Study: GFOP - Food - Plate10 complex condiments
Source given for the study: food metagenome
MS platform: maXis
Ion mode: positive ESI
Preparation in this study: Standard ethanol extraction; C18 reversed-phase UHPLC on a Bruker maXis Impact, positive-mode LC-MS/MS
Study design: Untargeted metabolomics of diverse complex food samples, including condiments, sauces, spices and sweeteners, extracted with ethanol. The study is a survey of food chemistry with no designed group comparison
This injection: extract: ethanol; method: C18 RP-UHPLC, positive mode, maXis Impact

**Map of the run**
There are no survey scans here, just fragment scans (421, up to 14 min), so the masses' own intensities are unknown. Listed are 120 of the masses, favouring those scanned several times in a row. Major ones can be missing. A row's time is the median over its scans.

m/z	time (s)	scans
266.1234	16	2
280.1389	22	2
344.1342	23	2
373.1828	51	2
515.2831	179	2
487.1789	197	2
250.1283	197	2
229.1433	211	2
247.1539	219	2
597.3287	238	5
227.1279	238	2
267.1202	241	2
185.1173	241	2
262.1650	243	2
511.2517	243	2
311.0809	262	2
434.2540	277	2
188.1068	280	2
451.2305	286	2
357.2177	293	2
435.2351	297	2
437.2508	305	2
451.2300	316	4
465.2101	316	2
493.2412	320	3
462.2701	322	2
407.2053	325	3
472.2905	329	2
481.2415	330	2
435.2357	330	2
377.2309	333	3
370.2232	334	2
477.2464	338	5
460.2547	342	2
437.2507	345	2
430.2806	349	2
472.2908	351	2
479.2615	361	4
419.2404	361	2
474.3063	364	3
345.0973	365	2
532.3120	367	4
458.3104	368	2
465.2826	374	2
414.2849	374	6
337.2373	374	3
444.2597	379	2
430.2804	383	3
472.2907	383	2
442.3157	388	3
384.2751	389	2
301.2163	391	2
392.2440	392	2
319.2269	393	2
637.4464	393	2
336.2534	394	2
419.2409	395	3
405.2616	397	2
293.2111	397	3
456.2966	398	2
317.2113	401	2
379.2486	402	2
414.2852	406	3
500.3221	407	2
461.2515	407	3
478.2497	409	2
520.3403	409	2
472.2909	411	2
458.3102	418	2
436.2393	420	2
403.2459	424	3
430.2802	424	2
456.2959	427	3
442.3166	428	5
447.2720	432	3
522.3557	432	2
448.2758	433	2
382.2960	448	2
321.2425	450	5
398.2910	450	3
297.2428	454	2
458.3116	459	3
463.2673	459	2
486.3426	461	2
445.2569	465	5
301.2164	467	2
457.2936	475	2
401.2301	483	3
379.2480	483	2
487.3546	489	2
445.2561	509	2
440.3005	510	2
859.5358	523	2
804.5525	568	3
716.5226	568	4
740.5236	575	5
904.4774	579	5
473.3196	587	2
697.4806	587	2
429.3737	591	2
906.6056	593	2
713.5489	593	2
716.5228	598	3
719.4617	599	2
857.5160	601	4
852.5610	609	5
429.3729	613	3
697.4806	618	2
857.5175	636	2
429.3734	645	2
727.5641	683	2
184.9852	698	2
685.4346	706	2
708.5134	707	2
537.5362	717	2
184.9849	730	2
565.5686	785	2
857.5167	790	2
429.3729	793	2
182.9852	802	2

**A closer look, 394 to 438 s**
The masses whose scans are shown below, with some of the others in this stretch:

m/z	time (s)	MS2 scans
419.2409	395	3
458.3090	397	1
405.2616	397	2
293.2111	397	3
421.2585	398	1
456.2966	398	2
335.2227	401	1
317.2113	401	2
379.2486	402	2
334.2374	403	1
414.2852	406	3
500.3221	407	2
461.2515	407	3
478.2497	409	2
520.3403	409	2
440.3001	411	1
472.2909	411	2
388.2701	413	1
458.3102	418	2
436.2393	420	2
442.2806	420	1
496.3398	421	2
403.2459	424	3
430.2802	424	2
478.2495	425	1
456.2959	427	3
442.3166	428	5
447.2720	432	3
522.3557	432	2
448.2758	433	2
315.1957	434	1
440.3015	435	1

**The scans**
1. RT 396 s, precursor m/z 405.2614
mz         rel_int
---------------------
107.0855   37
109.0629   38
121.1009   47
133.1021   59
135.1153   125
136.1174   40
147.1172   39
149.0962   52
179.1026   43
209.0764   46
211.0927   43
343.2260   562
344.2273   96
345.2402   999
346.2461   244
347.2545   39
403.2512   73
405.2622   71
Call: Ion C22H38NaO5+, likely [M+Na]+ of C22H38O5; structure open. Class: Prenol lipids.
Peak formulas, by exact mass:
  149.0962: C10H13O+
  211.0927: C9H16NaO4+ (loss of C13H22O)
  345.2402: C20H34NaO3+ (loss of C2H4O2)
  405.2622: C22H38NaO5+ (precursor)

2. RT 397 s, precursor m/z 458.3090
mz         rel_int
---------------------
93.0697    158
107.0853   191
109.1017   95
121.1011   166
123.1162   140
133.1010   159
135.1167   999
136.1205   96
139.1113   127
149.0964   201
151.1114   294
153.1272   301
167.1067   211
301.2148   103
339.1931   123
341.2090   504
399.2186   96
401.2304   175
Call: Ion C24H44NO7+, likely [M+NH4]+ of C24H40O7; structure open.
Peak formulas, by exact mass:
  93.0697: C7H9+
  107.0853: C8H11+
  109.1017: C8H13+
  139.1113: C9H15O+
  149.0964: C10H13O+
  167.1067: C10H15O2+
  341.2090: C22H29O3+

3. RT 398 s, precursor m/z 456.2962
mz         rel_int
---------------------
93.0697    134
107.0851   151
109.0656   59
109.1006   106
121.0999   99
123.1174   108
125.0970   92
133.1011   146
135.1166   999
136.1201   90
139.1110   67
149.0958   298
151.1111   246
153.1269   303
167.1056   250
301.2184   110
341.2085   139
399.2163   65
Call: Ion C24H42NO7+, likely [M+NH4]+ of C24H38O7; structure open.
Peak formulas, by exact mass:
  93.0697: C7H9+
  107.0851: C8H11+
  109.0656: C7H9O+
  109.1006: C8H13+
  125.0970: C8H13O+
  139.1110: C9H15O+
  149.0958: C10H13O+
  167.1056: C10H15O2+

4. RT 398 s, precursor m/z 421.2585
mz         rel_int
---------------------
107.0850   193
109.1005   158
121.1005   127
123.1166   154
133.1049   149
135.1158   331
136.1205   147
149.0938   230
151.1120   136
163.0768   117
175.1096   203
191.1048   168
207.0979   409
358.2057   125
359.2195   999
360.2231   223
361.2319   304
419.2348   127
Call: Best ion formula, uncertain: C24H37O6+.

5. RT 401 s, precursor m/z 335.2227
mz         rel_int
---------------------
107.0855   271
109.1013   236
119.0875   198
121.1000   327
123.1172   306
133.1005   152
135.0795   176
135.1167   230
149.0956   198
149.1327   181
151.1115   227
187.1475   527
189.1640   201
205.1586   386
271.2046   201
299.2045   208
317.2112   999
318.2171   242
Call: Ion C20H31O4+, likely [M+H]+ of C20H30O4; structure open.
Chance of each structure for C20H30O4 [M+H]+:
  CC1(C)CCCC2(C)C1CCC13C(O)OC4OC(=O)C(CCC21)C43: 0.04
  CC1=CC(=O)C2C(C)(C)CCCC2(C)C1CCC(=CC(=O)O)CO: 0.03
  Preleoheterin, CC1C(O)C(=O)C2C(C)(C)CCCC2(C)C12CCC1(C=COC1)O2: 0.03
  not listed: 0.90
Peak formulas, by exact mass:
  107.0855: C8H11+
  109.1013: C8H13+
  135.0795: C9H11O+
  149.0956: C10H13O+ (loss of C10H18O3)
  149.1327: C11H17+ (loss of C9H14O4)
  187.1475: C14H19+ (loss of C6H12O4)
  189.1640: C14H21+ (loss of C6H10O4)
  205.1586: C14H21O+ (loss of C6H10O3)
  271.2046: C19H27O+ (loss of CH2O2 + H2O)
  317.2112: C20H29O3+ (loss of H2O)

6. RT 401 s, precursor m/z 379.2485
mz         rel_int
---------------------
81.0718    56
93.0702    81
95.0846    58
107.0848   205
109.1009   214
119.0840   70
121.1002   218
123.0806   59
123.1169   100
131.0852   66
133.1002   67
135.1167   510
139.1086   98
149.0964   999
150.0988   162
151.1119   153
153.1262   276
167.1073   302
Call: Composition C22H35O5+; not identified further.
Peak formulas, by exact mass:
  93.0702: C7H9+
  95.0846: C7H11+
  107.0848: C8H11+
  109.1009: C8H13+
  123.0806: C8H11O+
  131.0852: C10H11+
  149.0964: C10H13O+
  167.1073: C10H15O2+

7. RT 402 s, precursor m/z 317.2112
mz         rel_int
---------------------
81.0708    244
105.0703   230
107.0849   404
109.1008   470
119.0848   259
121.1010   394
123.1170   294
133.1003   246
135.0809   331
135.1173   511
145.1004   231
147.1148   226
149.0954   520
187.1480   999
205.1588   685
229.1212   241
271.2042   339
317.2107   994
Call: Elutes with scan 5, and together they fit one molecule, C20H30O4, as [M+H]+ there and [M+H-H2O]+ here. So this ion is probably C20H29O3+.
Peak formulas, by exact mass:
  105.0703: C8H9+
  107.0849: C8H11+
  109.1008: C8H13+
  119.0848: C9H11+ (loss of C11H18O3)
  135.0809: C9H11O+ (loss of C11H18O2)
  145.1004: C11H13+ (loss of C9H16O3)
  149.0954: C10H13O+ (loss of C10H16O2)
  187.1480: C14H19+ (loss of C6H10O3)
  205.1588: C14H21O+ (loss of C6H8O2)
  229.1212: C15H17O2+ (loss of C5H12O)
  271.2042: C19H27O+ (loss of CH2O2)
  317.2107: C20H29O3+ (precursor)

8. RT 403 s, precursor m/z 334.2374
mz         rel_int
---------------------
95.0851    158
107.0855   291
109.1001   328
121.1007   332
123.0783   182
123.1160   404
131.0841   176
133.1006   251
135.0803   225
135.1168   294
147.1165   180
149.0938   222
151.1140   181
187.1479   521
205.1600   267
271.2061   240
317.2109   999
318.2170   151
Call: Ion C20H32NO3+, likely [M+NH4]+ of C20H28O3; structure open.
Peak formulas, by exact mass:
  95.0851: C7H11+
  107.0855: C8H11+
  109.1001: C8H13+
  135.0803: C9H11O+ (loss of C11H21NO2)
  147.1165: C11H15+ (loss of C9H17NO3)
  187.1479: C14H19+ (loss of C6H13NO3)
  271.2061: C19H27O+ (loss of CH5NO2)
  317.2109: C20H29O3+ (loss of NH3)

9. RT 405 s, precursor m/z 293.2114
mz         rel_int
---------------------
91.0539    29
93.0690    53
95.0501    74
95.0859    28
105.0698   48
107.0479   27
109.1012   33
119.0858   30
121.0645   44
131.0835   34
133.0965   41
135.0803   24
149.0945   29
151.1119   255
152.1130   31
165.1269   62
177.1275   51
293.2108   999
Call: Composition C18H29O3+; not identified further.
Chance of each structure for C18H28O3 [M+H]+:
  CCCCCc1ccc(C=CCCCCCCC(=O)O)o1 (in silico): 0.12
  not listed: 0.88
Peak formulas, by exact mass:
  91.0539: C7H7+
  93.0690: C7H9+
  95.0501: C6H7O+ (loss of C12H22O2)
  95.0859: C7H11+ (loss of C11H18O3)
  105.0698: C8H9+ (loss of C10H20O3)
  109.1012: C8H13+ (loss of C10H16O3)
  119.0858: C9H11+ (loss of C9H18O3)
  121.0645: C8H9O+ (loss of C10H20O2)
  135.0803: C9H11O+ (loss of C9H18O2)
  165.1269: C11H17O+ (loss of C7H12O2)
  177.1275: C12H17O+ (loss of C6H12O2)
  293.2108: C18H29O3+ (precursor)

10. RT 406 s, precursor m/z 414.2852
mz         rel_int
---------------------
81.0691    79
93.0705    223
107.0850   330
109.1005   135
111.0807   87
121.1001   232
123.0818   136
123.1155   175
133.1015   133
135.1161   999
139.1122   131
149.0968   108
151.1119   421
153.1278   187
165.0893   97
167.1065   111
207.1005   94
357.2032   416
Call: Ion C22H40NO6+, likely [M+NH4]+ of C22H36O6; structure open.
Peak formulas, by exact mass:
  81.0691: C6H9+
  93.0705: C7H9+
  107.0850: C8H11+
  109.1005: C8H13+
  111.0807: C7H11O+
  139.1122: C9H15O+
  149.0968: C10H13O+
  167.1065: C10H15O2+
  207.1005: C12H15O3+

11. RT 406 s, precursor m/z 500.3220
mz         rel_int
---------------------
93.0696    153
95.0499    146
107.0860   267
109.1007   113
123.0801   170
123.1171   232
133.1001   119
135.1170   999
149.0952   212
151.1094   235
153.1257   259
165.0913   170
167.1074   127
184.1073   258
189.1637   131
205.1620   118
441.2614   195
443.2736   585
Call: Small ions: 167.1074 C10H15O2+, 109.1007 C8H13+, 107.0860 C8H11+, 95.0499 C6H7O+, 93.0696 C7H9+.

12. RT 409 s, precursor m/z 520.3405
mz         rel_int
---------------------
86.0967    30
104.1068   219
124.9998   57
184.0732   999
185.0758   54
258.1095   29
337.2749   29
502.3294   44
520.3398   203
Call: LPC 18:2, C26H50NO7P, [M+H]+; lysophosphatidylcholine by its class-specific fragments.
Peak formulas, by exact mass:
  104.1068: C5H14NO+
  124.9998: C2H6O4P+
  184.0732: C5H15NO4P+
  502.3294: C26H49NO6P+ (loss of H2O)
  520.3398: C26H51NO7P+ (precursor)

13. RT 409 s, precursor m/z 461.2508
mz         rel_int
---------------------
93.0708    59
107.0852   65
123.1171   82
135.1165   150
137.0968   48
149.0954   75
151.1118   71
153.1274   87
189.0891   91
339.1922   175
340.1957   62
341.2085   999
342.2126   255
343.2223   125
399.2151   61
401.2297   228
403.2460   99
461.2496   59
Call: Ion C24H38NaO7+, likely [M+Na]+ of C24H38O7; structure open. Class: Prenol lipids.
Peak formulas, by exact mass:
  93.0708: C7H9+
  107.0852: C8H11+
  137.0968: C9H13O+
  149.0954: C10H13O+
  189.0891: C10H14NaO2+
  339.1922: C20H28NaO3+ (loss of C4H10O4)
  341.2085: C20H30NaO3+ (loss of C4H8O4)
  343.2223: C20H32NaO3+ (loss of C4H6O4)
  401.2297: C22H34NaO5+ (loss of C2H4O2)
  461.2496: C24H38NaO7+ (precursor)

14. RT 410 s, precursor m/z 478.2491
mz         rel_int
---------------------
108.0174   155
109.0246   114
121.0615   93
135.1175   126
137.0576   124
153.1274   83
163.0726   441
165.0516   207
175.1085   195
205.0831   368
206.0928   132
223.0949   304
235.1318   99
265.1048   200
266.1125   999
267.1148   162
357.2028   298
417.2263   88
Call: Unassigned.

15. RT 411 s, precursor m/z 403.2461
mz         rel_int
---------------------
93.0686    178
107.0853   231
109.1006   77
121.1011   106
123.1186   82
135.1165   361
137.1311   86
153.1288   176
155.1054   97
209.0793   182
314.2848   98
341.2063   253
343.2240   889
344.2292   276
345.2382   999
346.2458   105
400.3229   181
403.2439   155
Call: Ion C22H36NaO5+, likely [M+Na]+ of C22H36O5; structure open. Class: Prenol lipids.
Peak formulas, by exact mass:
  107.0853: C8H11+
  109.1006: C8H13+
  209.0793: C9H14NaO4+ (loss of C13H22O)
  341.2063: C20H30NaO3+ (loss of C2H6O2)
  343.2240: C20H32NaO3+ (loss of C2H4O2)
  345.2382: C20H34NaO3+ (loss of C2H2O2)
  403.2439: C22H36NaO5+ (precursor)

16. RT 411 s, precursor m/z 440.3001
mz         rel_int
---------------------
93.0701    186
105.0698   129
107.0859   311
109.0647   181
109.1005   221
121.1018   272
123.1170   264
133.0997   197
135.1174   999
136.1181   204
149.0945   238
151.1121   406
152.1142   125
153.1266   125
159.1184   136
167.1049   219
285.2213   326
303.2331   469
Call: Ion C24H42NO6+, likely [M+NH4]+ of C24H38O6; structure open.
Peak formulas, by exact mass:
  93.0701: C7H9+
  105.0698: C8H9+
  107.0859: C8H11+
  109.0647: C7H9O+
  109.1005: C8H13+
  303.2331: C20H31O2+ (loss of C4H11NO4)

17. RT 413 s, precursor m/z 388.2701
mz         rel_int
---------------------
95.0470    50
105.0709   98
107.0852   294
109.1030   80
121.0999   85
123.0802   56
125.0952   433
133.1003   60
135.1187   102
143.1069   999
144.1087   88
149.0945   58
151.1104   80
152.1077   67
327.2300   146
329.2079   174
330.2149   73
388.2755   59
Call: Best ion formula, uncertain: C20H38NO6+.
Peak formulas, by exact mass:
  107.0852: C8H11+
  123.0802: C8H11O+
  125.0952: C8H13O+
  143.1069: C8H15O2+
  152.1077: C9H14NO+

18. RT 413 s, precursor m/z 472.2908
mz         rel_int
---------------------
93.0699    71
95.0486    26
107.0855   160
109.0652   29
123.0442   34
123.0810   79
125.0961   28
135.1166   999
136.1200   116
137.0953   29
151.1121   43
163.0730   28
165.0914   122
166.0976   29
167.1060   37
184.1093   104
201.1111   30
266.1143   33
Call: Ion C24H42NO8+, likely [M+NH4]+ of C24H38O8; structure open.
Peak formulas, by exact mass:
  93.0699: C7H9+
  107.0855: C8H11+
  123.0810: C8H11O+
  165.0914: C10H13O2+

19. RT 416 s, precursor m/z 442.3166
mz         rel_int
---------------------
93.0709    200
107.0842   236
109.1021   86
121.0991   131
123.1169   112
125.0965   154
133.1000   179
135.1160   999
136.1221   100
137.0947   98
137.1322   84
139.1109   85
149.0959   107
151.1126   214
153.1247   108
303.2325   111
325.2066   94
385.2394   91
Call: Ion C24H44NO6+, likely [M+NH4]+ of C24H40O6; structure open. Class: Prenol lipids.
Peak formulas, by exact mass:
  109.1021: C8H13+
  125.0965: C8H13O+
  137.1322: C10H17+
  139.1109: C9H15O+
  149.0959: C10H13O+

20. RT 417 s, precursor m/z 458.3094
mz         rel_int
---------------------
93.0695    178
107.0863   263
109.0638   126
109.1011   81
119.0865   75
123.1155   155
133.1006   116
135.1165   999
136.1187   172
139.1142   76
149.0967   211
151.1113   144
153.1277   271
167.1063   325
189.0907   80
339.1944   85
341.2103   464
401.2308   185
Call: Ion C24H44NO7+, likely [M+NH4]+ of C24H40O7; structure open.
Peak formulas, by exact mass:
  93.0695: C7H9+
  107.0863: C8H11+
  109.0638: C7H9O+
  109.1011: C8H13+
  149.0967: C10H13O+
  167.1063: C10H15O2+
  189.0907: C12H13O2+
  341.2103: C22H29O3+

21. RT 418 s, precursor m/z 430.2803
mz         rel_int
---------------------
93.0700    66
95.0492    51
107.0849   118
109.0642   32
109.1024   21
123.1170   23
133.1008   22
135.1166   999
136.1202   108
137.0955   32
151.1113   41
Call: Ion C22H40NO7+, likely [M+NH4]+ of C22H36O7; structure open. Class: Prenol lipids.
Peak formulas, by exact mass:
  93.0700: C7H9+
  95.0492: C6H7O+
  107.0849: C8H11+

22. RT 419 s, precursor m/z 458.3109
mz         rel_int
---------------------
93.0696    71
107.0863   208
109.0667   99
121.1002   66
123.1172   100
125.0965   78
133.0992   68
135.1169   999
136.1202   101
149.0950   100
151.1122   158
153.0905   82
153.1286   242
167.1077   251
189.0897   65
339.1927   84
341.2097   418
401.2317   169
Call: Ion C24H44NO7+, likely [M+NH4]+ of C24H40O7; structure open.
Peak formulas, by exact mass:
  93.0696: C7H9+
  107.0863: C8H11+
  125.0965: C8H13O+
  149.0950: C10H13O+
  153.0905: C9H13O2+
  189.0897: C12H13O2+
  341.2097: C22H29O3+

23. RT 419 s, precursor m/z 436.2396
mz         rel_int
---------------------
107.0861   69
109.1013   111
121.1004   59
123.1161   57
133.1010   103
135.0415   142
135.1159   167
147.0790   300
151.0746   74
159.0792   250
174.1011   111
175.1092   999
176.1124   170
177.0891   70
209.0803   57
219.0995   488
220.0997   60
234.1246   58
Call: Small ions: 109.1013 C8H13+, 107.0861 C8H11+.

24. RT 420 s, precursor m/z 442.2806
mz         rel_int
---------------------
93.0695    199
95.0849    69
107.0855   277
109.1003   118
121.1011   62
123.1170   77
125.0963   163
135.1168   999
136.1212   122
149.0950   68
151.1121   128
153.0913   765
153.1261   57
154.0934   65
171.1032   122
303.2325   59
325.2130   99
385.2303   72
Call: Small ions: 125.0963 C8H13O+, 109.1003 C8H13+, 107.0855 C8H11+, 95.0849 C7H11+, 93.0695 C7H9+.

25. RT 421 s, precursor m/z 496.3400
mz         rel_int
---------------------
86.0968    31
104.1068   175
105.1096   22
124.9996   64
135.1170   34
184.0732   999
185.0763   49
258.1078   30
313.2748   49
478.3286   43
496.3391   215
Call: lysophosphatidylcholine; LPC 16:0; C24H50NO7P; [M+H]+.
Peak formulas, by exact mass:
  104.1068: C5H14NO+
  124.9996: C2H6O4P+
  184.0732: C5H15NO4P+
  313.2748: C19H37O3+ (loss of C5H14NO4P)
  478.3286: C24H49NO6P+ (loss of H2O)
  496.3391: C24H51NO7P+ (precursor)

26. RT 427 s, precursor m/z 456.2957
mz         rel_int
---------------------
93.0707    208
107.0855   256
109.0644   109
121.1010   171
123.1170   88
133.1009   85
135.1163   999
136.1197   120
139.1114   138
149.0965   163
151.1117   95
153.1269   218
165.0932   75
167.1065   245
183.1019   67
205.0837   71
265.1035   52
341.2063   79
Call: Ion C24H42NO7+, likely [M+NH4]+ of C24H38O7; structure open.
Peak formulas, by exact mass:
  93.0707: C7H9+
  107.0855: C8H11+
  109.0644: C7H9O+
  139.1114: C9H15O+
  149.0965: C10H13O+
  167.1065: C10H15O2+
  183.1019: C10H15O3+

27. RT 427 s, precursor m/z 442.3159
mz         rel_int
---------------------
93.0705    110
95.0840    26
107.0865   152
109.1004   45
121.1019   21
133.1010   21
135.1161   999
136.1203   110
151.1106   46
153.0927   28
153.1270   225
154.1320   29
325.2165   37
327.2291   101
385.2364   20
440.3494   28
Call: Ion C24H44NO6+, likely [M+NH4]+ of C24H40O6; structure open. Class: Prenol lipids.
Peak formulas, by exact mass:
  93.0705: C7H9+
  107.0865: C8H11+
  109.1004: C8H13+

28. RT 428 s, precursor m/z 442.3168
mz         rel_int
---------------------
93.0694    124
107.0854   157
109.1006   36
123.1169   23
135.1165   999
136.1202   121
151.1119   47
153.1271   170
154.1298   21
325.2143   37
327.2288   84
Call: Ion C24H44NO6+, likely [M+NH4]+ of C24H40O6; structure open. Class: Prenol lipids.
Peak formulas, by exact mass:
  93.0694: C7H9+
  107.0854: C8H11+

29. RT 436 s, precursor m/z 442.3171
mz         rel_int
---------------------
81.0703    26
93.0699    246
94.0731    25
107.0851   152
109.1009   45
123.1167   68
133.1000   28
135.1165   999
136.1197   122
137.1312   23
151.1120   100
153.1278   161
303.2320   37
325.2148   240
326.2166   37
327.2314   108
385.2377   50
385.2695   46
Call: Ion C24H44NO6+, likely [M+NH4]+ of C24H40O6; structure open. Class: Prenol lipids.
Peak formulas, by exact mass:
  93.0699: C7H9+
  107.0851: C8H11+
  109.1009: C8H13+
  325.2148: C22H29O2+
  327.2314: C22H31O2+

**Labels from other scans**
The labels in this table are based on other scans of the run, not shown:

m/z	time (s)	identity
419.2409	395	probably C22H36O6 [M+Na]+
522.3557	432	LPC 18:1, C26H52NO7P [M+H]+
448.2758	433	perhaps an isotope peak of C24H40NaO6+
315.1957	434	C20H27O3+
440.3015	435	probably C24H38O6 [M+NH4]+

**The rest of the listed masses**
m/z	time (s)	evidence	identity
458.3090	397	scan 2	probably C24H40O7 [M+NH4]+
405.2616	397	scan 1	probably C22H38O5 [M+Na]+
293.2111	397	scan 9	C18H29O3+
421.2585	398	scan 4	tentatively C24H37O6+
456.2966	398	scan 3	probably C24H38O7 [M+NH4]+
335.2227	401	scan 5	probably C20H30O4 [M+H]+
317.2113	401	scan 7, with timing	probably [M+H]+ of the molecule that gives 334.2374 (C20H28O3)
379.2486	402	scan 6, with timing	probably [M+H-H2O]+ of the molecule that gives 414.2852 (C22H36O6)
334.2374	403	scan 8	probably C20H28O3 [M+NH4]+
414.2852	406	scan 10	probably C22H36O6 [M+NH4]+
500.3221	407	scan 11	unassigned
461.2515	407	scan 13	probably C24H38O7 [M+Na]+
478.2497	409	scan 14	unassigned
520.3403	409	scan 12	LPC 18:2, C26H50NO7P [M+H]+
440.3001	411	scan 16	probably C24H38O6 [M+NH4]+
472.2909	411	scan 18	probably C24H38O8 [M+NH4]+
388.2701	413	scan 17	tentatively C20H38NO6+
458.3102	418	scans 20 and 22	probably C24H40O7 [M+NH4]+
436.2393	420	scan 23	unassigned
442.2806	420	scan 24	unassigned
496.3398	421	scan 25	LPC 16:0, C24H50NO7P [M+H]+
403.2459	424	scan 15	probably C22H36O5 [M+Na]+
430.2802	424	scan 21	probably C22H36O7 [M+NH4]+
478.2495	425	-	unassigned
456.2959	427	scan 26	probably C24H38O7 [M+NH4]+
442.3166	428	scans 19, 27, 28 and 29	probably C24H40O6 [M+NH4]+
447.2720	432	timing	probably [M+Na]+ of the molecule that gives 442.3166 (C24H40O6)

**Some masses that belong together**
- At 403 s, 2 masses probably come from one molecule, C20H28O3: 334.2374 [M+NH4]+ and 317.2113 [M+H]+.
- At 406 s, 2 masses probably come from one molecule, C22H36O6: 414.2852 [M+NH4]+ and 379.2486 [M+H-H2O]+.
- At 428 s, 2 masses probably come from one molecule, C24H40O6: 442.3166 [M+NH4]+ and 447.2720 [M+Na]+.